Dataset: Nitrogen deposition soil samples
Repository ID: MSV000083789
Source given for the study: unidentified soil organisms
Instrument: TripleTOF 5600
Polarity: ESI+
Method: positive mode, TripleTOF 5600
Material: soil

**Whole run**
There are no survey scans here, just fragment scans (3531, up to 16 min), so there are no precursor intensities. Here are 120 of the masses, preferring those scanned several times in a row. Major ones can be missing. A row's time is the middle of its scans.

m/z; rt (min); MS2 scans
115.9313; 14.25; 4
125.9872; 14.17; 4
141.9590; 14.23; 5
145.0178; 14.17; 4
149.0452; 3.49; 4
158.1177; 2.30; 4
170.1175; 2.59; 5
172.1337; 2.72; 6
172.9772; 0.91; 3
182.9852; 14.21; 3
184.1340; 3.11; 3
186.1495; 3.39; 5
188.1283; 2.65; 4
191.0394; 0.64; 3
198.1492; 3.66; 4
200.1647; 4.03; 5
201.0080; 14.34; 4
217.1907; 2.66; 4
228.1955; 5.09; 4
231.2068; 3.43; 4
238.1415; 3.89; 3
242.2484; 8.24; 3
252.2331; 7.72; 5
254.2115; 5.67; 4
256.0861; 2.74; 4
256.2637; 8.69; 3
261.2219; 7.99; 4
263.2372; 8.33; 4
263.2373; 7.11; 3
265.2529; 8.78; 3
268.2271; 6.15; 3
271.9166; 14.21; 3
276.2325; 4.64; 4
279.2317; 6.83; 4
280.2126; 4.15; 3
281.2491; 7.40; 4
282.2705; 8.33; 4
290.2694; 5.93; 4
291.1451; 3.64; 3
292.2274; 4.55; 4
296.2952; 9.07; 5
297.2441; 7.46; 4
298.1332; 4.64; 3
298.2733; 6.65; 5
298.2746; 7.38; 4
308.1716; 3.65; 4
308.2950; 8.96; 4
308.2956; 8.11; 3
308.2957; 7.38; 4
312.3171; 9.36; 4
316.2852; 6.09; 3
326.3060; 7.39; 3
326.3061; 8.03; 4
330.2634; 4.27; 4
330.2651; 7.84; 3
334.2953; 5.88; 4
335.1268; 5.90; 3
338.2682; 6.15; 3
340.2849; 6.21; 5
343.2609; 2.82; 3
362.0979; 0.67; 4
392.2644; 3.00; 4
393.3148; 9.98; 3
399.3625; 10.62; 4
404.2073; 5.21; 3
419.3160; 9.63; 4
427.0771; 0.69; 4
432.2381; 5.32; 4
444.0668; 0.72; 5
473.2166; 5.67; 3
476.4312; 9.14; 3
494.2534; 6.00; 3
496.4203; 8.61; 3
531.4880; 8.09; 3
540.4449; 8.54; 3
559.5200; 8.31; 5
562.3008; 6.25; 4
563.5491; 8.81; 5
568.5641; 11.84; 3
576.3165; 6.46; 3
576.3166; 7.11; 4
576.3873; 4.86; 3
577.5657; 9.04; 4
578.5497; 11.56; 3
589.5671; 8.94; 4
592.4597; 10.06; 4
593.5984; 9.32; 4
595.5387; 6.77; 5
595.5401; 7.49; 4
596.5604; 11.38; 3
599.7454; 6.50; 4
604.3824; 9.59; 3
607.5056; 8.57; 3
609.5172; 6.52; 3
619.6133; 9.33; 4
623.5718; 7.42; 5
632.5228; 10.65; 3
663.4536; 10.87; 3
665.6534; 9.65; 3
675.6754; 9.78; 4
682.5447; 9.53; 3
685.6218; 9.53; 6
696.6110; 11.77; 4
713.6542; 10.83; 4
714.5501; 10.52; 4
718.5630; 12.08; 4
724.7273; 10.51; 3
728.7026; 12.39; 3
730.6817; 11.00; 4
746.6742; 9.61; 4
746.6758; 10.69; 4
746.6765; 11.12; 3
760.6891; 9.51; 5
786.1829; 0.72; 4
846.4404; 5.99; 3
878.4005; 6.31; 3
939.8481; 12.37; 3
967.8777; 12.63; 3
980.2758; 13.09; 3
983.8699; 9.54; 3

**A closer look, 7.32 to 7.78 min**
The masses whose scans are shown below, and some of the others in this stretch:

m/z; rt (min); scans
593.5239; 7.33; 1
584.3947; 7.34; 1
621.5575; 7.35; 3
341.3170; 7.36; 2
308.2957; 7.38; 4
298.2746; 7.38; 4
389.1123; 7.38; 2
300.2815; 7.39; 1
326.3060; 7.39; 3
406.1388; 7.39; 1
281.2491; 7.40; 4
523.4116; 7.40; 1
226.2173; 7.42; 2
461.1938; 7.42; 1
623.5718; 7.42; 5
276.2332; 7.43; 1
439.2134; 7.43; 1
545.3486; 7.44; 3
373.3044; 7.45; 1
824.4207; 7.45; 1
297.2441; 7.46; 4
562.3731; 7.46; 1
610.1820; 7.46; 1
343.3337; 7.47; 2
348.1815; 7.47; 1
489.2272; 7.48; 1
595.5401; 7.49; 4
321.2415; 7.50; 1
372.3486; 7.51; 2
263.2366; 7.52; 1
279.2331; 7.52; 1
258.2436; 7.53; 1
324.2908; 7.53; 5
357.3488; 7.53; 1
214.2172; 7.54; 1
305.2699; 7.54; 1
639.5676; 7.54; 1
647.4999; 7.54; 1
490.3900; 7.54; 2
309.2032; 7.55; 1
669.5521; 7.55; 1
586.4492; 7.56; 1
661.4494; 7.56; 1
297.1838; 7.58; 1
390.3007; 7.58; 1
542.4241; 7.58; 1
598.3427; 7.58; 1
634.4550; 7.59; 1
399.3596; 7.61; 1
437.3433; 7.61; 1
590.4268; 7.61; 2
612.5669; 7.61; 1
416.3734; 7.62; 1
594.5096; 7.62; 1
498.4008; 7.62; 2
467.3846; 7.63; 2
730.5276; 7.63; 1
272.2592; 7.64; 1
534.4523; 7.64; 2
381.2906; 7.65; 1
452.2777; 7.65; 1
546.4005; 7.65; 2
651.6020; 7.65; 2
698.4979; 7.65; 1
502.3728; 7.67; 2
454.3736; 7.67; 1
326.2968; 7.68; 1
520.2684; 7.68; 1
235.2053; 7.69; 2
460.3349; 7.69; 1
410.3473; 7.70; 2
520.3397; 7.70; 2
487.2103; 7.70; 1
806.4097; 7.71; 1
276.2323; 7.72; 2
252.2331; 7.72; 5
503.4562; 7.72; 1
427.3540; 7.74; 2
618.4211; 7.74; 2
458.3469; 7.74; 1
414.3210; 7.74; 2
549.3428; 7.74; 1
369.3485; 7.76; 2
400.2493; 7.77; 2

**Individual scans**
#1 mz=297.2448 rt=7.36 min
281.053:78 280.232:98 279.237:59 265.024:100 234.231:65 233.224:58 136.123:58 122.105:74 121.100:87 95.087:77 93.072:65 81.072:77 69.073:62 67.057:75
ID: Ion formula probably C18H33O3+. Some main peaks are unassigned, so the spectrum may be mixed.

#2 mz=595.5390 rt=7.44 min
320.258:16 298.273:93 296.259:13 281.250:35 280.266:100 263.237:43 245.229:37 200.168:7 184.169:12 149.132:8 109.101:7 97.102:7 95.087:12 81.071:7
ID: Composition C36H71N2O4+; not identified further.
Peaks: 81.071 C6H9+; 97.102 C7H13+; 109.101 C8H13+; 149.132 C11H17+; 184.169 C11H22NO+; 245.229 C18H29+; 263.237 C18H31O+; 280.266 C18H34NO+; 281.250 C18H33O2+; 296.259 C18H34NO2+; 298.273 C18H36NO2+; 320.258 C20H34NO2+

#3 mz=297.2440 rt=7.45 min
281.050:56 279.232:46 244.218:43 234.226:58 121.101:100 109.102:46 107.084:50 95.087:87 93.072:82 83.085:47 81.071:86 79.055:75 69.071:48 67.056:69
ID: Composition C18H33O3+; not identified further. Some main peaks are unassigned, so the spectrum may be mixed.

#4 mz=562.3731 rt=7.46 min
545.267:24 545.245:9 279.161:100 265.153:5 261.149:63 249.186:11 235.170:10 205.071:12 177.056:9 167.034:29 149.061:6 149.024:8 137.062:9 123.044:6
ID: Ion C32H52NO7+, likely [M+NH4]+ of C32H48O7; structure open.
Peaks: 123.044 C7H7O2+; 149.024 C8H5O3+; 149.061 C9H9O2+; 167.034 C8H7O4+; 177.056 C10H9O3+; 205.071 C8H13O6+; 235.170 C15H23O2+; 249.186 C16H25O2+; 261.149 C16H21O3+; 279.161 C16H23O4+

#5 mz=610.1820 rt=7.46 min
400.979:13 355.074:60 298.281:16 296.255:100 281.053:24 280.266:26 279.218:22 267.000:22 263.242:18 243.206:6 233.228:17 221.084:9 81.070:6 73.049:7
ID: By mass alone: 81.070 C6H9+.

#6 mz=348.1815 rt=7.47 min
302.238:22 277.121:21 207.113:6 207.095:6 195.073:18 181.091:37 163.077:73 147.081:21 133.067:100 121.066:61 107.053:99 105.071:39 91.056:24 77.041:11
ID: Ion formula probably C19H26NO5+. A better scan would help confirm this.

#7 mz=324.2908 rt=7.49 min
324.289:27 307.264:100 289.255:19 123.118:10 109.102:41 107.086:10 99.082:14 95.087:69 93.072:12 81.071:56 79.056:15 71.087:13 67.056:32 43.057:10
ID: Ion C20H38NO2+, likely [M+NH4]+ of C20H34O2; structure open.
Peaks: 81.071 C6H9+; 95.087 C7H11+; 99.082 C6H11O+; 107.086 C8H11+; 109.102 C8H13+; 123.118 C9H15+; 289.255 C20H33O+ (H2O + NH3 lost); 307.264 C20H35O2+ (NH3 lost); 324.289 C20H38NO2+ (precursor)

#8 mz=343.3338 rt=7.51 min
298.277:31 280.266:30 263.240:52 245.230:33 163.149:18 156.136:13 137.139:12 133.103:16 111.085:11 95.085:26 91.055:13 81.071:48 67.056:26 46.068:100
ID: Precursor loses C2H7N to 298.277. By mass alone: 163.149 C12H19+, 133.103 C10H13+, 95.085 C7H11+, 91.055 C7H7+, 81.071 C6H9+.

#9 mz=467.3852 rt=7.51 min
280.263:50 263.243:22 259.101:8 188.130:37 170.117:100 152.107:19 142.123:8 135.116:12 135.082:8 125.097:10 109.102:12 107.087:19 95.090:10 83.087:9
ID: Ion formula probably C27H51N2O4+.
Peaks: 107.087 C8H11+; 109.102 C8H13+; 125.097 C8H13O+; 142.123 C8H16NO+; 152.107 C9H14NO+; 170.117 C9H16NO2+; 188.130 C9H18NO3+; 280.263 C18H34NO+ (C9H17NO3 lost)

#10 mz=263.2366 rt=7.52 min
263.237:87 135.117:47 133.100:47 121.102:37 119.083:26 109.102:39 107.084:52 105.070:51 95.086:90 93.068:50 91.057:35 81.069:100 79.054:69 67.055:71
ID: Ion C18H31O+, likely [M+H]+ of C18H30O; structure open.
Peaks: 67.055 C5H7+ (C13H24O lost); 79.054 C6H7+ (C12H24O lost); 81.069 C6H9+ (C12H22O lost); 95.086 C7H11+ (C11H20O lost); 105.070 C8H9+ (C10H22O lost); 109.102 C8H13+ (C10H18O lost); 121.102 C9H13+ (C9H18O lost); 135.117 C10H15+ (C8H16O lost); 263.237 C18H31O+ (precursor)

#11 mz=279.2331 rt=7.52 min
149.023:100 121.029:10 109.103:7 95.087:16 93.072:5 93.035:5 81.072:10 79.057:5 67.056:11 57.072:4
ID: Ion formula probably C18H31O2+. A better scan would help confirm this. Some main peaks are unassigned, so the spectrum may be mixed.

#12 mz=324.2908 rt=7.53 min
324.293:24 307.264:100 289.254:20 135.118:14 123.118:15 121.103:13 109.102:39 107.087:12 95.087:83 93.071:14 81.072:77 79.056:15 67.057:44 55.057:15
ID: Ion C20H38NO2+, likely [M+NH4]+ of C20H34O2; structure open.
Peaks: 93.071 C7H9+; 95.087 C7H11+; 109.102 C8H13+; 121.103 C9H13+; 123.118 C9H15+; 135.118 C10H15+ (C10H23NO2 lost); 289.254 C20H33O+ (H2O + NH3 lost); 307.264 C20H35O2+ (NH3 lost); 324.293 C20H38NO2+ (precursor)

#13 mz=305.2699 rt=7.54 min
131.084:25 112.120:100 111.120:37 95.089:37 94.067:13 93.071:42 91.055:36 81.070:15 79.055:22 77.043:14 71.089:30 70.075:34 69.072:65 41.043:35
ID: By mass alone: 93.071 C7H9+, 91.055 C7H7+, 81.070 C6H9+, 79.055 C6H7+. Often a marker: 91.055 (benzyl or tropylium); isomers are possible.

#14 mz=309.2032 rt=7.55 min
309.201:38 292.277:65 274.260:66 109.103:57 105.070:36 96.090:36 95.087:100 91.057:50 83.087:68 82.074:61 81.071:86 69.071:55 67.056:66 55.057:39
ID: Composition C16H30NaO4+; not identified further. Another ion of the same compound would help confirm this.

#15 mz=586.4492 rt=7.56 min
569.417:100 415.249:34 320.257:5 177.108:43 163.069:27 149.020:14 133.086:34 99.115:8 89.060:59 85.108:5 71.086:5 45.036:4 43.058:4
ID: Ion C29H64NO10+, likely [M+NH4]+ of C29H60O10; structure open.

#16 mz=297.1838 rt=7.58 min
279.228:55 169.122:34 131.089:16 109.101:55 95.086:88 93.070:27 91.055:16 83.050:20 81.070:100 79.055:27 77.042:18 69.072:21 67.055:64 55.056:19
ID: By mass alone: 109.101 C8H13+, 95.086 C7H11+, 93.070 C7H9+, 91.055 C7H7+, 83.050 C5H7O+, 81.070 C6H9+, 79.055 C6H7+, 67.055 C5H7+. Often a marker: 91.055 (benzyl or tropylium); isomers are possible. Candidate ion formulas, none certain: C20H25O2+ 0.33.

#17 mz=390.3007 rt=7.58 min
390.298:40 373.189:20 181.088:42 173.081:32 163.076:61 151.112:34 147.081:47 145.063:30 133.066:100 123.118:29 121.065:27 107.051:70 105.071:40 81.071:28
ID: Ion formula probably C24H40NO3+.
Peaks: 81.071 C6H9+; 105.071 C8H9+; 121.065 C8H9O+; 123.118 C9H15+; 133.066 C9H9O+; 147.081 C10H11O+; 151.112 C10H15O+; 163.076 C10H11O2+; 181.088 C13H11N+•; 390.298 C24H40NO3+ (precursor)

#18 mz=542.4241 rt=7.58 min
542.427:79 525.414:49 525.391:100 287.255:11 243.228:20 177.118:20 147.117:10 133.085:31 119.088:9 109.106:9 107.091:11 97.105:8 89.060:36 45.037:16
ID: Composition C27H60NO9+; not identified further. A better scan would help confirm this.

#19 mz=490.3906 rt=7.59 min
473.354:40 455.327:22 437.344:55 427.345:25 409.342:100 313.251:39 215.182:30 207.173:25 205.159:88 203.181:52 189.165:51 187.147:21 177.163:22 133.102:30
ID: Composition C30H52NO4+; not identified further.
Peaks: 133.102 C10H13+; 189.165 C14H21+; 203.181 C15H23+; 205.159 C14H21O+; 215.182 C16H23+; 313.251 C22H33O+ (C8H19NO3 lost); 427.345 C28H45NO2+•; 437.344 C30H45O2+ (2 H2O + NH3 lost)

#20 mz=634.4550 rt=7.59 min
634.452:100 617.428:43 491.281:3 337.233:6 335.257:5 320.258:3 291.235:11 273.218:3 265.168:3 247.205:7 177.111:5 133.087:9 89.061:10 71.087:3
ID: Tentatively Nonoxynol-9, CCCCCCCCCc1ccc(OCCOCCOCCOCCOCCOCCOCCOCCOCCO)cc1 (C33H60O10, [M+NH4]+). A better scan would help confirm this.
Peaks: 89.061 C4H9O2+; 133.087 C6H13O3+; 247.205 C17H27O+; 320.258 C20H34NO2+; 335.257 C21H35O3+; 617.428 C33H61O10+ (NH3 lost); 634.452 C33H64NO10+ (precursor)
Ranked candidates for C33H60O10 [M+NH4]+: 0.53 Nonoxynol-9, CCCCCCCCCc1ccc(OCCOCCOCCOCCOCCOCCOCCOCCOCCO)cc1; 0.47 not listed

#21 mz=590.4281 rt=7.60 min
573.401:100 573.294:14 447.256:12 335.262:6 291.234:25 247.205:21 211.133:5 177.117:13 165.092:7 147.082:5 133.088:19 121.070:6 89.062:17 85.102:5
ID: Precursor loses NH3 to 573.401. By mass alone: 85.102 C6H13+.

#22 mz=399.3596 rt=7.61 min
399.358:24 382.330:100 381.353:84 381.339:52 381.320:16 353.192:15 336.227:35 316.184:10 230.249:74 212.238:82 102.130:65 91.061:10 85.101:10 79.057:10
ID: Ion formula probably C23H47N2O3+.

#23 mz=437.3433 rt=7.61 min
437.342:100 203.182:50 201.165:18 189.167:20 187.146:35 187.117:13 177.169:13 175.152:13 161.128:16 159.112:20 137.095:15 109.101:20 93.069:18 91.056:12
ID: Composition C30H45O2+; not identified further. Some main peaks are unassigned, so the spectrum may be mixed.

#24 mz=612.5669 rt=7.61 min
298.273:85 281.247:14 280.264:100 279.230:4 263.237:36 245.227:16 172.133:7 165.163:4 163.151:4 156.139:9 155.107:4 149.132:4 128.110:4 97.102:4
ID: Ion formula probably C36H74N3O4+. Another ion of the same compound would help confirm this.
Peaks: 155.107 C9H15O2+; 156.139 C9H18NO+; 165.163 C12H21+; 172.133 C9H18NO2+; 245.227 C18H29+; 263.237 C18H31O+; 280.264 C18H34NO+; 298.273 C18H36NO2+

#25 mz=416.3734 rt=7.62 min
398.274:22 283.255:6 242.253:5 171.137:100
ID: Candidate ion formulas, none certain: C24H50NO4+ 0.51.

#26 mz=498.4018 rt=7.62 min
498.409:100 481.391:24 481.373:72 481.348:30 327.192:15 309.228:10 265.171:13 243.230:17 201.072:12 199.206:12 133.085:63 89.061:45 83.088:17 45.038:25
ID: Precursor loses NH3 to 481.373. By mass alone: 89.061 C4H9O2+. Often a marker: 89.061 (polyethylene glycol unit); isomers are possible.

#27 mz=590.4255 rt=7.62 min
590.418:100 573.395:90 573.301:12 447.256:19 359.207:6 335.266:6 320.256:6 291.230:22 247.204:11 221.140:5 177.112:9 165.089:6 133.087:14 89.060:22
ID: By mass alone: 133.087 C6H13O3+, 89.060 C4H9O2+. Often a marker: 133.087 (polyethylene glycol unit), 89.060 (polyethylene glycol unit); isomers are possible.

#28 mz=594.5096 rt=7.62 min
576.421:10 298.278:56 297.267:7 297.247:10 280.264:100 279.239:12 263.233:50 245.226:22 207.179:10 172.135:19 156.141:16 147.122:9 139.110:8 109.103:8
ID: Tentatively the lipid Cer 36:3;O4 (C36H67NO5, [M+H]+). Some main peaks are unassigned, so the spectrum may be mixed.

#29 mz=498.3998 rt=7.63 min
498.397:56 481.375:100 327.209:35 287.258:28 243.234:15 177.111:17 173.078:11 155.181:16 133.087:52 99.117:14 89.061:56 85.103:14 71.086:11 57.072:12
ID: [M+NH4]+ of C25H52O8; a weak lead is CCCCCCCCCCCOCCOCCOCCOCCOCCOCCOCCO or something close to it.
Peaks: 71.086 C5H11+; 89.061 C4H9O2+; 99.117 C7H15+; 133.087 C6H13O3+; 155.181 C11H23+; 243.234 C15H31O2+; 481.375 C25H53O8+ (NH3 lost); 498.397 C25H56NO8+ (precursor)

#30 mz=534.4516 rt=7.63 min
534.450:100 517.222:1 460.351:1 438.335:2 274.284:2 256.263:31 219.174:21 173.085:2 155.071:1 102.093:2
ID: Ion formula probably C33H60NO4+.
Peaks: 219.174 C15H23O+; 256.263 C16H34NO+; 534.450 C33H60NO4+ (precursor)
Ranked candidates for C33H59NO4 [M+H]+: 0.13 CCCCCCCCCCCCN(CCO)CCOC(=O)CCc1cc(C(C)(C)C)c(O)c(C(C)(C)C)c1 (in silico); 0.87 not listed

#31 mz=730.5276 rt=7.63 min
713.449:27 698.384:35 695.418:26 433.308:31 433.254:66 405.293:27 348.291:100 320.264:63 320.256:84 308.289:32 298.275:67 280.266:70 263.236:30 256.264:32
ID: Ion formula probably C44H68N5O4+.
Peaks: 256.264 C16H34NO+; 280.266 C18H34NO+; 298.275 C18H36NO2+; 320.256 C15H34N3O4+; 320.264 C14H34N5O3+; 348.291 C22H38NO2+; 405.293 C27H37N2O+
Ranked candidates for C44H67N5O4 [M+H]+: 0.24 Ibrexafungerp, CC(C)C(C)C1(C)CCC2(C)C3CCC4C5(COCC4(C)C(OCC(C)(N)C(C)(C)C)C(n4ncnc4-c4ccncc4)C5)C3=CCC2(C)C1C(=O)O; 0.76 not listed

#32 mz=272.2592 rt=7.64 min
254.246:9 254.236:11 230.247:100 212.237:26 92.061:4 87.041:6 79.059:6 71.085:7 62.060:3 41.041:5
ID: [M+H]+ of C16H33NO2; a weak lead is N-dodecyl-N-(2-hydroxyethyl)acetamide, CCCCCCCCCCCCN(CCO)C(C)=O or something close to it.
Peaks: 71.085 C5H11+; 212.237 C14H30N+ (C2H4O2 lost); 230.247 C14H32NO+ (C2H2O lost)

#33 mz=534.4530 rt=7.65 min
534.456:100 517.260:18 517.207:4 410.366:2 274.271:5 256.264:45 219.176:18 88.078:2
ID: Ion formula probably C33H60NO4+.
Peaks: 219.176 C15H23O+; 256.264 C16H34NO+; 410.366 C25H48NO3+ (C8H12O lost); 534.456 C33H60NO4+ (precursor)
Ranked candidates for C33H59NO4 [M+H]+: 0.13 CCCCCCCCCCCCN(CCO)CCOC(=O)CCc1cc(C(C)(C)C)c(O)c(C(C)(C)C)c1 (in silico); 0.87 not listed

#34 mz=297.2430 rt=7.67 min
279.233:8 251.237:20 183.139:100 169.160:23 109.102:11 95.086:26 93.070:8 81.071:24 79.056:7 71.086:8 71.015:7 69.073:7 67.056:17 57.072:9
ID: Composition C18H33O3+; not identified further.
Peaks: 71.086 C5H11+; 81.071 C6H9+; 93.070 C7H9+; 95.086 C7H11+; 109.102 C8H13+ (C10H20O3 lost); 169.160 C11H21O+ (C7H12O2 lost); 183.139 C11H19O2+ (C7H14O lost); 251.237 C17H31O+ (CH2O2 lost); 279.233 C18H31O2+ (H2O lost)

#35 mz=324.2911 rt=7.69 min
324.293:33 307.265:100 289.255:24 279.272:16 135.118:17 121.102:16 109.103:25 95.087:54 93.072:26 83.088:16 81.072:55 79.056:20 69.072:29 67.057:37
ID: Ion C20H38NO2+, likely [M+NH4]+ of C20H34O2; structure open.
Peaks: 79.056 C6H7+; 109.103 C8H13+; 121.102 C9H13+; 135.118 C10H15+ (C10H23NO2 lost); 289.255 C20H33O+ (H2O + NH3 lost); 307.265 C20H35O2+ (NH3 lost); 324.293 C20H38NO2+ (precursor)

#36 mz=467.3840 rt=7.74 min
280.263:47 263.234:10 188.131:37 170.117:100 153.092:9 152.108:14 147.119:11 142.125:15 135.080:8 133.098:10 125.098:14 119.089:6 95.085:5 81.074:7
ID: Ion formula probably C27H51N2O4+.
Peaks: 95.085 C7H11+; 133.098 C5H13N2O2+; 135.080 C9H11O+; 152.108 C9H14NO+; 153.092 C9H13O2+; 170.117 C9H16NO2+; 188.131 C12H16N2+•; 263.234 C13H31N2O3+; 280.263 C18H34NO+ (C9H17NO3 lost)

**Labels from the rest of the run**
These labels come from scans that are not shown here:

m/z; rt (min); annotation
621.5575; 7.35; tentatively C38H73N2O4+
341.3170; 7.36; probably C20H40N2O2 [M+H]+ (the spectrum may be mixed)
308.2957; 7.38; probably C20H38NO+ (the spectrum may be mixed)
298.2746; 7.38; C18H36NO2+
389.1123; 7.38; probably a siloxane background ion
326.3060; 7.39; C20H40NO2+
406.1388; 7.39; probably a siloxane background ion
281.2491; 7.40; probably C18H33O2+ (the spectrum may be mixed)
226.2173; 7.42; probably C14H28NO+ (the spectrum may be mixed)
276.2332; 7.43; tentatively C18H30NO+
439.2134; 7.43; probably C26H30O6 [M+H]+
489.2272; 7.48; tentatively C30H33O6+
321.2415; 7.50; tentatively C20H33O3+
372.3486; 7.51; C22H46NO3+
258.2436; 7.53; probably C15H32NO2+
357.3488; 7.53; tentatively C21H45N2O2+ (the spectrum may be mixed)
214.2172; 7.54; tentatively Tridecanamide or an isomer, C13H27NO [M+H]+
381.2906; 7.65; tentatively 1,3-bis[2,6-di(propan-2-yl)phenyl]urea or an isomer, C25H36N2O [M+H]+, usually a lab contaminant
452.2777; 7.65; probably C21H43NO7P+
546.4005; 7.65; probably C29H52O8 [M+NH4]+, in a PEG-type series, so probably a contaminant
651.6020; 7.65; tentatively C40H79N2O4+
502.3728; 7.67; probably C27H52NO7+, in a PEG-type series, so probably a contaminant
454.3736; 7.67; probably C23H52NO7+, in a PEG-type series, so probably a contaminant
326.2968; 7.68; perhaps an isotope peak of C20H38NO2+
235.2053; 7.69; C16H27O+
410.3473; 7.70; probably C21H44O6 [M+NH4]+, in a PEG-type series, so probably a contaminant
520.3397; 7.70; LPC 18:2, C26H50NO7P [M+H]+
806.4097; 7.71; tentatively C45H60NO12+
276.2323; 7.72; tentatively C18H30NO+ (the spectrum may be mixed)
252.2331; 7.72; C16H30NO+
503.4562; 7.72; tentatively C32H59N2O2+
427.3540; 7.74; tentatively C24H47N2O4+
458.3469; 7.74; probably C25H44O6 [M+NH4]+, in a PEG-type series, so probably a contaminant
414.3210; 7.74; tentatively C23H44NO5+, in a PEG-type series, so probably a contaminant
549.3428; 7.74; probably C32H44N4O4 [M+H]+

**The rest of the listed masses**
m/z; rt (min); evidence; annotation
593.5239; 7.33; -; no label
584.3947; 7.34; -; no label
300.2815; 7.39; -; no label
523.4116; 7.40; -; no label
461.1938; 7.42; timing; probably [M+Na]+ of the molecule that gives 439.2134 (C26H30O6)
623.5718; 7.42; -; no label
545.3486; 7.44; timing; probably [M+H]+ of the molecule that gives 562.3731 (C32H48O7)
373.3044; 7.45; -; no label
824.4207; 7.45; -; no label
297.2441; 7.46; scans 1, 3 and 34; tentatively C18H33O3+ (the spectrum may be mixed)
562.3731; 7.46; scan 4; probably C32H48O7 [M+NH4]+
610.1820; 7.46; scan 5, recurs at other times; no label (perhaps background, or a peak's tail)
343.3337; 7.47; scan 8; no label
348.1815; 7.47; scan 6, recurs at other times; tentatively C19H26NO5+ (perhaps background, or a peak's tail)
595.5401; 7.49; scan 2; C36H71N2O4+
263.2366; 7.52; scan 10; probably C18H30O [M+H]+
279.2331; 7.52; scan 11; tentatively C18H31O2+ (the spectrum may be mixed)
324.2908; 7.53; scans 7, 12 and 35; probably C20H34O2 [M+NH4]+
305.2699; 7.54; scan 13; no label
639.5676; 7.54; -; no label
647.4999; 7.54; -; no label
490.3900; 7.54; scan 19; C30H52NO4+
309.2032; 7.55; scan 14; probably C16H30NaO4+
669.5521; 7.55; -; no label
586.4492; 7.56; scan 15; probably C29H60O10 [M+NH4]+, in a PEG-type series, so probably a contaminant
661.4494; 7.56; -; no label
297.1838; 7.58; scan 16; no label
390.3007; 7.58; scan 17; tentatively C24H40NO3+
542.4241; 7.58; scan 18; probably C27H60NO9+, in a PEG-type series, so probably a contaminant
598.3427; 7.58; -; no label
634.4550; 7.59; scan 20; tentatively Nonoxynol-9, C33H60O10 [M+NH4]+, usually a lab contaminant
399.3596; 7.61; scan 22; tentatively C23H47N2O3+
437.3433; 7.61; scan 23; probably C30H45O2+ (the spectrum may be mixed)
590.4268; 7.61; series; probably a PEG-type polymer or detergent, one of a series 44.026 Da apart in neutral mass
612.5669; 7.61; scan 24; tentatively C36H74N3O4+
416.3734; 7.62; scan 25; no label
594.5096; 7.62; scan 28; tentatively Cer 36:3;O4, C36H67NO5 [M+H]+ (the spectrum may be mixed)
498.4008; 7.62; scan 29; tentatively CCCCCCCCCCCOCCOCCOCCOCCOCCOCCOCCO or an isomer, C25H52O8 [M+NH4]+, usually a lab contaminant
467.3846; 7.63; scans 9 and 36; tentatively C27H51N2O4+
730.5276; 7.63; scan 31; tentatively C44H68N5O4+
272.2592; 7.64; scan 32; tentatively N-dodecyl-N-(2-hydroxyethyl)acetamide or an isomer, C16H33NO2 [M+H]+, usually a lab contaminant
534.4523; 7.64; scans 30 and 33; tentatively C33H60NO4+
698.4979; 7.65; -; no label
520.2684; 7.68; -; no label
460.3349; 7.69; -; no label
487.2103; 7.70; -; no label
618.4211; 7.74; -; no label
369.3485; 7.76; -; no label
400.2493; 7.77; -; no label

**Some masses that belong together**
- At 7.43 min, 2 masses probably come from one molecule, C26H30O6: 439.2134 [M+H]+ and 461.1938 [M+Na]+.
- At 7.46 min, 2 masses probably come from one molecule, C32H48O7: 562.3731 [M+NH4]+ and 545.3486 [M+H]+.